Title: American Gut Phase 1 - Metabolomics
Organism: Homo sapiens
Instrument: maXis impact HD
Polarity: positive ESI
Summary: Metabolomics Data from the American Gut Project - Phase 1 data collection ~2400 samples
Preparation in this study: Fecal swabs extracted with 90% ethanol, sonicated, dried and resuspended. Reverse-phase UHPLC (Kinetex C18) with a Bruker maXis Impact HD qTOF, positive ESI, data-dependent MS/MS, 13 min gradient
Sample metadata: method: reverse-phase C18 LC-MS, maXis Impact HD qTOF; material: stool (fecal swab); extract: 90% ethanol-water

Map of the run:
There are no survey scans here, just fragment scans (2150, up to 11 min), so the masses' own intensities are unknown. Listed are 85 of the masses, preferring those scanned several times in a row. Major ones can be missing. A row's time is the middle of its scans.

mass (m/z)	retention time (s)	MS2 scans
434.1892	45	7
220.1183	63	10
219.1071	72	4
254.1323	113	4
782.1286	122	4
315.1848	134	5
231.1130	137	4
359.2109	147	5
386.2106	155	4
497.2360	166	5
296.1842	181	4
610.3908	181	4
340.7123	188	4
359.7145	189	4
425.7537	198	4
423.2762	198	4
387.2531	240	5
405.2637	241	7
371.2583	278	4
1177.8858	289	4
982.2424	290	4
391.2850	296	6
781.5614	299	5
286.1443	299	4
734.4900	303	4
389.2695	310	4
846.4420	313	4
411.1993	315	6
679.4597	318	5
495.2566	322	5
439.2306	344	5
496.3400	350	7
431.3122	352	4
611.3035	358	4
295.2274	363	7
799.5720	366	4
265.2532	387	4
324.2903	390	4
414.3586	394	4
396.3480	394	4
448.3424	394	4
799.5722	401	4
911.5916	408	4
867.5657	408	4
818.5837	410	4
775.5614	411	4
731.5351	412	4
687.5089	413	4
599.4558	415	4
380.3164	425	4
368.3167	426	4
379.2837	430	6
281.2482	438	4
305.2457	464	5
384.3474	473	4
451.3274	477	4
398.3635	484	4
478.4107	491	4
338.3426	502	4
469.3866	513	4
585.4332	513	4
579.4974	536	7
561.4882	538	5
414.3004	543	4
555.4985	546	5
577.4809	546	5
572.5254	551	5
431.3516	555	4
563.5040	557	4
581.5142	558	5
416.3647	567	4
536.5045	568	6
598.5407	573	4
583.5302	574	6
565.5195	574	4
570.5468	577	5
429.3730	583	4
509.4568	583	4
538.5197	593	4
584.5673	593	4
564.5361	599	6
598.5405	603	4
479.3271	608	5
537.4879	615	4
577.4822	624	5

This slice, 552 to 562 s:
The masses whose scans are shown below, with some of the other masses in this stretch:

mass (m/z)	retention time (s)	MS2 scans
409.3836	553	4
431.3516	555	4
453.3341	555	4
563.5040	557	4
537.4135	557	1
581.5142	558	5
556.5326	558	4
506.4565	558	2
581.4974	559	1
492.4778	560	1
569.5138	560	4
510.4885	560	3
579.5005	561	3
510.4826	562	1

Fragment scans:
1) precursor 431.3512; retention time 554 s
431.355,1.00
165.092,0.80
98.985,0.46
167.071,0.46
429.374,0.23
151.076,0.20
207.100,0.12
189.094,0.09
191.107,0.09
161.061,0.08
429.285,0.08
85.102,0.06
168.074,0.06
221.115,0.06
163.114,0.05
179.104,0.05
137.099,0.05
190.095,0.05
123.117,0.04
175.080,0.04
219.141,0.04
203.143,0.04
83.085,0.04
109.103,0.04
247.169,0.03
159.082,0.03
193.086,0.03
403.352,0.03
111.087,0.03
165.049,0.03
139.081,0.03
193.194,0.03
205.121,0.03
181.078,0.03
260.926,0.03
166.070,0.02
Best ion formula, uncertain: C28H47O3+. A better scan would help confirm this. Estimated probability 0.87.
Peaks:
  431.355 precursor
  247.169 C16H23O2+
  203.143 C14H19O+
  193.086 C11H13O3+
  191.107 C12H15O2+
  167.071 C9H11O3+
  165.092 C10H13O2+
  159.082 C11H11O+
  151.076 C9H11O2+
  123.117 C9H15+
  83.085 C6H11+

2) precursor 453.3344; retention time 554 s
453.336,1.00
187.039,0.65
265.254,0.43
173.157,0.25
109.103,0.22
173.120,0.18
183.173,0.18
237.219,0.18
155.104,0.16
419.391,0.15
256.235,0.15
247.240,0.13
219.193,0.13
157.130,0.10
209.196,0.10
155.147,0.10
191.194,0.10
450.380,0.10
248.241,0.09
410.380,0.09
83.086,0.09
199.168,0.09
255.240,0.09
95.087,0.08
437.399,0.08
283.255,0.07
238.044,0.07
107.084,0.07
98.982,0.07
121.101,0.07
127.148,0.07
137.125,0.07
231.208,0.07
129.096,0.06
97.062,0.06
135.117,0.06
Best ion formula, uncertain: C28H46NaO3+.

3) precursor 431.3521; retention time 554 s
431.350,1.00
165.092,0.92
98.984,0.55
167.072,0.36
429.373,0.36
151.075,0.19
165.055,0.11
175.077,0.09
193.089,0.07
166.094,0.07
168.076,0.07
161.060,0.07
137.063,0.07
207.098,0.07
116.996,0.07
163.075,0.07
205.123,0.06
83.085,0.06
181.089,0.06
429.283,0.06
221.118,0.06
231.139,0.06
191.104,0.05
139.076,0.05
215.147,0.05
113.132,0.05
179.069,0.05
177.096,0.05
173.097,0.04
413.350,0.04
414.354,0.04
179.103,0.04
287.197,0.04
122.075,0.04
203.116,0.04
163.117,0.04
Fragments with one fitting formula: 139.076 C8H11O2+, 113.132 C8H17+. No confident formula. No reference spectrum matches.

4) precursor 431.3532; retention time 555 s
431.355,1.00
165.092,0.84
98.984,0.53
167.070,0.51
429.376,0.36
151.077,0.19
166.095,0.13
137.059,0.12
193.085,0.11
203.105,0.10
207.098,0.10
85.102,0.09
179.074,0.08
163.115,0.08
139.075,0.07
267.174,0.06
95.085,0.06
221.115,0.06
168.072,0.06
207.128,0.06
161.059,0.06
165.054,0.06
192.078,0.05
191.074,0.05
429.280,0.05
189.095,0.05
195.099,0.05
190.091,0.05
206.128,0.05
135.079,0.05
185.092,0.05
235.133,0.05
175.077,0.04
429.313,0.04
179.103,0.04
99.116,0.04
Best ion formula, uncertain: C28H47O3+. A better scan would help confirm this. Estimated probability 0.90.
Peaks:
  431.355 precursor
  235.133 C14H19O3+
  175.077 C11H11O2+
  167.070 C9H11O3+
  165.092 C10H13O2+
  139.075 C8H11O2+
  137.059 C8H9O2+
  99.116 C7H15+
  95.085 C7H11+
  85.102 C6H13+

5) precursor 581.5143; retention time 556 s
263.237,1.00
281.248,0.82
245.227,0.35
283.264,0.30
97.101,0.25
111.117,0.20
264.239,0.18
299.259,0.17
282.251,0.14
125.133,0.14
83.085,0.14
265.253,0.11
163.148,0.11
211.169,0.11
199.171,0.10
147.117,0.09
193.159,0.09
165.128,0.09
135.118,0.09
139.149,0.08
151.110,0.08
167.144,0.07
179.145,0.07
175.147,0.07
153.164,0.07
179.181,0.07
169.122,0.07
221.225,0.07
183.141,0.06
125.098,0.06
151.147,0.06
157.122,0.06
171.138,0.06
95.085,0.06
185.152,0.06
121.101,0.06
[M+H]+ of C36H68O5; a weak lead is 12-[(Z,12R)-12-hydroxyoctadec-9-enoyl]oxyoctadecanoic acid, CCCCCCC(O)CC=CCCCCCCCC(=O)OC(CCCCCC)CCCCCCCCCCC(=O)O or something close to it. Estimated probability 0.52. Class: Fatty Acyls.
Peaks:
  299.259 C18H35O3+
  283.264 C18H35O2+
  281.248 C18H33O2+
  265.253 C18H33O+
  263.237 C18H31O+
  245.227 C18H29+
  211.169 C13H23O2+
  199.171 C12H23O2+
  193.159 C13H21O+
  171.138 C10H19O2+
  169.122 C10H17O2+
  167.144 C11H19O+
  165.128 C11H17O+
  163.148 C12H19+
  157.122 C9H17O2+
  153.164 C11H21+
  147.117 C11H15+
  139.149 C10H19+
  125.133 C9H17+
  121.101 C9H13+
  111.117 C8H15+
  97.101 C7H13+
  95.085 C7H11+
  83.085 C6H11+
Chance of each structure for C36H68O5 [M+H]+:
  12-[(Z,12R)-12-hydroxyoctadec-9-enoyl]oxyoctadecanoic acid, CCCCCCC(O)CC=CCCCCCCCC(=O)OC(CCCCCC)CCCCCCCCCCC(=O)O 0.24
  not listed 0.76

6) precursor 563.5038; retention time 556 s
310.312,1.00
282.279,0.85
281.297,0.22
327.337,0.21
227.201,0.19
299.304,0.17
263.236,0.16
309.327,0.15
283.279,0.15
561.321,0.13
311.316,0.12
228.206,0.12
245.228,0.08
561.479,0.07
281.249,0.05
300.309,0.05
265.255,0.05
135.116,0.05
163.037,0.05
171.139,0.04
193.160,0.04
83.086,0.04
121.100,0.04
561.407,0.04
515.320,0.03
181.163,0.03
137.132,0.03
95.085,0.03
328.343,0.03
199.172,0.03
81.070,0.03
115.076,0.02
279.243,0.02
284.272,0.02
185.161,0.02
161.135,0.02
Best ion formula, uncertain: C36H67O4+. Another ion of the same compound would help confirm this. Some main peaks are unassigned, so the spectrum may be mixed.

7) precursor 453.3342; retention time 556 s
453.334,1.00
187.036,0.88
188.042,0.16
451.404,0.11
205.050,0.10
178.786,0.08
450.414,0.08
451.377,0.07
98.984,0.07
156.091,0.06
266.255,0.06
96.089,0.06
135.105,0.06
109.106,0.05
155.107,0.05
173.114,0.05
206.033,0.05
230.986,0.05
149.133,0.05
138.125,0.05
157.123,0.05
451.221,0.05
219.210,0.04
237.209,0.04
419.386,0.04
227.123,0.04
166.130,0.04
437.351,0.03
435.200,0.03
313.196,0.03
Best ion formula, uncertain: C28H46NaO3+. Another ion of the same compound would help confirm this. Estimated probability 0.77.
Peaks:
  453.334 precursor
  219.210 C16H27+
  187.036 C9H8NaO3+
  157.123 C9H17O2+
  155.107 C9H15O2+
  149.133 C11H17+

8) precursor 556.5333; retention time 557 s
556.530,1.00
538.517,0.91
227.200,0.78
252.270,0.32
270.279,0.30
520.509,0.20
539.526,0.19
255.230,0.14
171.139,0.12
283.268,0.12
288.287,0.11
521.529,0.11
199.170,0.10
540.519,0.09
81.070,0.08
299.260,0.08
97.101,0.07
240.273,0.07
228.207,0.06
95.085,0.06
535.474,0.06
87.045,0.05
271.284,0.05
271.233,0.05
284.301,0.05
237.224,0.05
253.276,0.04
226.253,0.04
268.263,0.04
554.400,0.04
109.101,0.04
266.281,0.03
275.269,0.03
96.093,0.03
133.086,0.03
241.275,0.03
Best ion formula, uncertain: C34H70NO4+.

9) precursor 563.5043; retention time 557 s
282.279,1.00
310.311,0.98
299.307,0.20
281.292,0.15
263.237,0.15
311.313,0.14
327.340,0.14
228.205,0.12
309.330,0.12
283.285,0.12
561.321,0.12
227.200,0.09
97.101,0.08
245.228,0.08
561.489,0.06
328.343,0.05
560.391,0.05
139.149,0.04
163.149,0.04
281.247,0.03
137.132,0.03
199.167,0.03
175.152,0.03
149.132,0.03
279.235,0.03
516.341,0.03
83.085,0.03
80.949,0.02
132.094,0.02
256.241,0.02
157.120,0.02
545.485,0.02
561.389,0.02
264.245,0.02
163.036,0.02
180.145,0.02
Best ion formula, uncertain: C36H67O4+. Another ion of the same compound would help confirm this. Some main peaks are unassigned, so the spectrum may be mixed.

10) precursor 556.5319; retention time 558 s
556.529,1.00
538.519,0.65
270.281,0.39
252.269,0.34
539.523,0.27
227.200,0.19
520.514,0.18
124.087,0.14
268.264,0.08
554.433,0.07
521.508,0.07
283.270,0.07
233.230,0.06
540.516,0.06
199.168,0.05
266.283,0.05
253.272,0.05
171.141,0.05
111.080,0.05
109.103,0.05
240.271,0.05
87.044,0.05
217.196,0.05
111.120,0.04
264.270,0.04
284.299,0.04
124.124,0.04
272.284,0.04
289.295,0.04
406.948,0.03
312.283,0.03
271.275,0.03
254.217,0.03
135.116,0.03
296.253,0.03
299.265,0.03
C34H70NO4+; most likely C34H69NO4 as [M+H]+. No structure assigned. A better scan would help confirm this. Estimated probability 0.76.
Peaks:
  556.529 precursor
  538.519 C34H68NO3+ (loss of H2O)
  270.281 C17H36NO+
  268.264 C17H34NO+
  264.270 C18H34N+
  252.269 C17H34N+
  217.196 C16H25+
  111.080 C7H11O+
  87.044 C4H7O2+

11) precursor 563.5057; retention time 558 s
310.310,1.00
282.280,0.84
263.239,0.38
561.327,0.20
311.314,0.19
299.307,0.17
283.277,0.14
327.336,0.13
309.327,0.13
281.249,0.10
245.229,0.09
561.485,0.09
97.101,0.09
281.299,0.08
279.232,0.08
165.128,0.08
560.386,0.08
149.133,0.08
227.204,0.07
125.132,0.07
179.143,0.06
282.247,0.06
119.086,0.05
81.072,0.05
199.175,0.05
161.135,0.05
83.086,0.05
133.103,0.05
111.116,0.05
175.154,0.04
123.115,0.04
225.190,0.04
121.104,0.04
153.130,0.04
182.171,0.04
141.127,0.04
Fragments with one fitting formula: 165.128 C11H17O+, 149.133 C11H17+, 119.086 C9H11+, 97.101 C7H13+. No confident formula. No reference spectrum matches.

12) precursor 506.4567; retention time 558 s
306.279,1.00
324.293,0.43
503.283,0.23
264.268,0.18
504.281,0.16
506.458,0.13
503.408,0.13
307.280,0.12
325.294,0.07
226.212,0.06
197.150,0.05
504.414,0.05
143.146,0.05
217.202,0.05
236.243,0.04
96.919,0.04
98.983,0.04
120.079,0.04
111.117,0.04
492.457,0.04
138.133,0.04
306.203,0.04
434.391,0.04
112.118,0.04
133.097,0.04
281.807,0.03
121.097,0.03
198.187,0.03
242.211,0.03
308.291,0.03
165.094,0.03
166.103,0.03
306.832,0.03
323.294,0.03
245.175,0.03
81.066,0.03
Best ion formula, uncertain: C32H60NO3+. Estimated probability 0.55.
Peaks:
  506.458 precursor
  306.279 C20H36NO+
  264.268 C18H34N+
  111.117 C8H15+

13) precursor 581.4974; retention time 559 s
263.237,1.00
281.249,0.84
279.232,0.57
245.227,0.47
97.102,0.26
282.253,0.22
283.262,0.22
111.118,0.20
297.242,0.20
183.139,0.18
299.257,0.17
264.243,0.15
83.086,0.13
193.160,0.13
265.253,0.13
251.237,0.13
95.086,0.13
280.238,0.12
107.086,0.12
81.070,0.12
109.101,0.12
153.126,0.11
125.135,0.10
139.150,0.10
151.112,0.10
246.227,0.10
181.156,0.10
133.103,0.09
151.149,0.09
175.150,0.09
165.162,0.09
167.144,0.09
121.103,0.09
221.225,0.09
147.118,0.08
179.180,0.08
Fragments with one fitting formula: 167.144 C11H19O+, 151.149 C11H19+, 151.112 C10H15O+, 147.118 C11H15+, 111.118 C8H15+, 109.101 C8H13+, 107.086 C8H11+, 95.086 C7H11+, 83.086 C6H11+, 81.070 C6H9+. No confident formula. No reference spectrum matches.

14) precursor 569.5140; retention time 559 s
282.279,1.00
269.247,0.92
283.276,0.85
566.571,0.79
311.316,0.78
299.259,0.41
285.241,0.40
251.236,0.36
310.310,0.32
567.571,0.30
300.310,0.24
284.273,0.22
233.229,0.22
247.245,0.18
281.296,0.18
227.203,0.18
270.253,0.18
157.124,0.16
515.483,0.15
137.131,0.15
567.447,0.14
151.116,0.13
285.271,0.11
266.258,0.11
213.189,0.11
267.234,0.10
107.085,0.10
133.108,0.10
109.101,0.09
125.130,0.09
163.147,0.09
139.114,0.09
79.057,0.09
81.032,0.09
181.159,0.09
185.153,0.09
Composition C35H69O5+; not identified further. A better scan would help confirm this. Some main peaks are unassigned, so the spectrum may be mixed.

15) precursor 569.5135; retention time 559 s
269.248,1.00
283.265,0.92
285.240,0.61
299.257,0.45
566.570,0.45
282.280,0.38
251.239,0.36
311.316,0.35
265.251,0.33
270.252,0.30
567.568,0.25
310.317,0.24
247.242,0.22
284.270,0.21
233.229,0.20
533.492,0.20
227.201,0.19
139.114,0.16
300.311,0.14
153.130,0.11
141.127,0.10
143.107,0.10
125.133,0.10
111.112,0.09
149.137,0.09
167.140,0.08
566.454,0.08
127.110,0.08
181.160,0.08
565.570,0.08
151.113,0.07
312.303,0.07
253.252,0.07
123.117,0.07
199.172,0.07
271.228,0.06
Composition C35H69O5+; not identified further. A better scan would help confirm this.

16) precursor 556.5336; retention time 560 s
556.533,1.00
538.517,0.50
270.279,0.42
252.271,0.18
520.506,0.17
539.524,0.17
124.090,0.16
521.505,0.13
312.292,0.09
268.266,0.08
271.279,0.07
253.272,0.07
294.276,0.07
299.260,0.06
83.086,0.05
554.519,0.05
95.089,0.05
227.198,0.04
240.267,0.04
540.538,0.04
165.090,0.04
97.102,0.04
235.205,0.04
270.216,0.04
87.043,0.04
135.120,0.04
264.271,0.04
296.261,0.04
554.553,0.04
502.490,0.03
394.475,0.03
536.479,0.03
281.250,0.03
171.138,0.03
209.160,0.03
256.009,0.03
Composition C34H70NO4+; not identified further. A better scan would help confirm this.

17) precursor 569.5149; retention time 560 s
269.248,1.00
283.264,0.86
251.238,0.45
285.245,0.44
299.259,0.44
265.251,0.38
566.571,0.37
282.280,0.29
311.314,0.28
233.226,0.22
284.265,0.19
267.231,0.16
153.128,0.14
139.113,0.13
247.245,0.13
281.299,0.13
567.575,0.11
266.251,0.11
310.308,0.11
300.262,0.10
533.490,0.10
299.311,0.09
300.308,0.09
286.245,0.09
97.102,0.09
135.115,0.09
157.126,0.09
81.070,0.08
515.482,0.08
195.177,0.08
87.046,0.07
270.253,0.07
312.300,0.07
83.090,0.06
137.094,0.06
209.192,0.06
Composition C35H69O5+; not identified further. Estimated probability 0.95.
Peaks:
  515.482 C35H63O2+ (loss of 3 H2O)
  299.259 C18H35O3+
  283.264 C18H35O2+
  269.248 C17H33O2+
  251.238 C17H31O+
  153.128 C10H17O+
  139.113 C9H15O+
  97.102 C7H13+
  81.070 C6H9+

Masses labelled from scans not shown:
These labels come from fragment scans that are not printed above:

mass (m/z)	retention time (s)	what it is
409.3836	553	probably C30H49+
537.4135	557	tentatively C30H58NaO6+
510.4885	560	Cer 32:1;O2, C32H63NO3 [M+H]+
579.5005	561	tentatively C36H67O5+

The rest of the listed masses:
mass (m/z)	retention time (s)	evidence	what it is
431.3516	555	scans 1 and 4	tentatively C28H47O3+
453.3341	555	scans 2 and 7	tentatively C28H46NaO3+
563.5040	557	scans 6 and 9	tentatively C36H67O4+ (the spectrum may be mixed)
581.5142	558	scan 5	tentatively 12-[(Z,12R)-12-hydroxyoctadec-9-enoyl]oxyoctadecanoic acid or an isomer, C36H68O5 [M+H]+
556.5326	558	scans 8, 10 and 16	probably C34H69NO4 [M+H]+
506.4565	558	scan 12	tentatively C32H60NO3+
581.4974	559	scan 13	no label
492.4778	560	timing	probably [M+H-H2O]+ of the molecule that gives 510.4885 (Cer 32:1;O2)
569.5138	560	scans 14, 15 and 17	probably C35H69O5+ (the spectrum may be mixed)
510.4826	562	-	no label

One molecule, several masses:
- At 560 s, 2 masses probably come from one molecule, Cer 32:1;O2 (C32H63NO3): 510.4885 [M+H]+ and 492.4778 [M+H-H2O]+.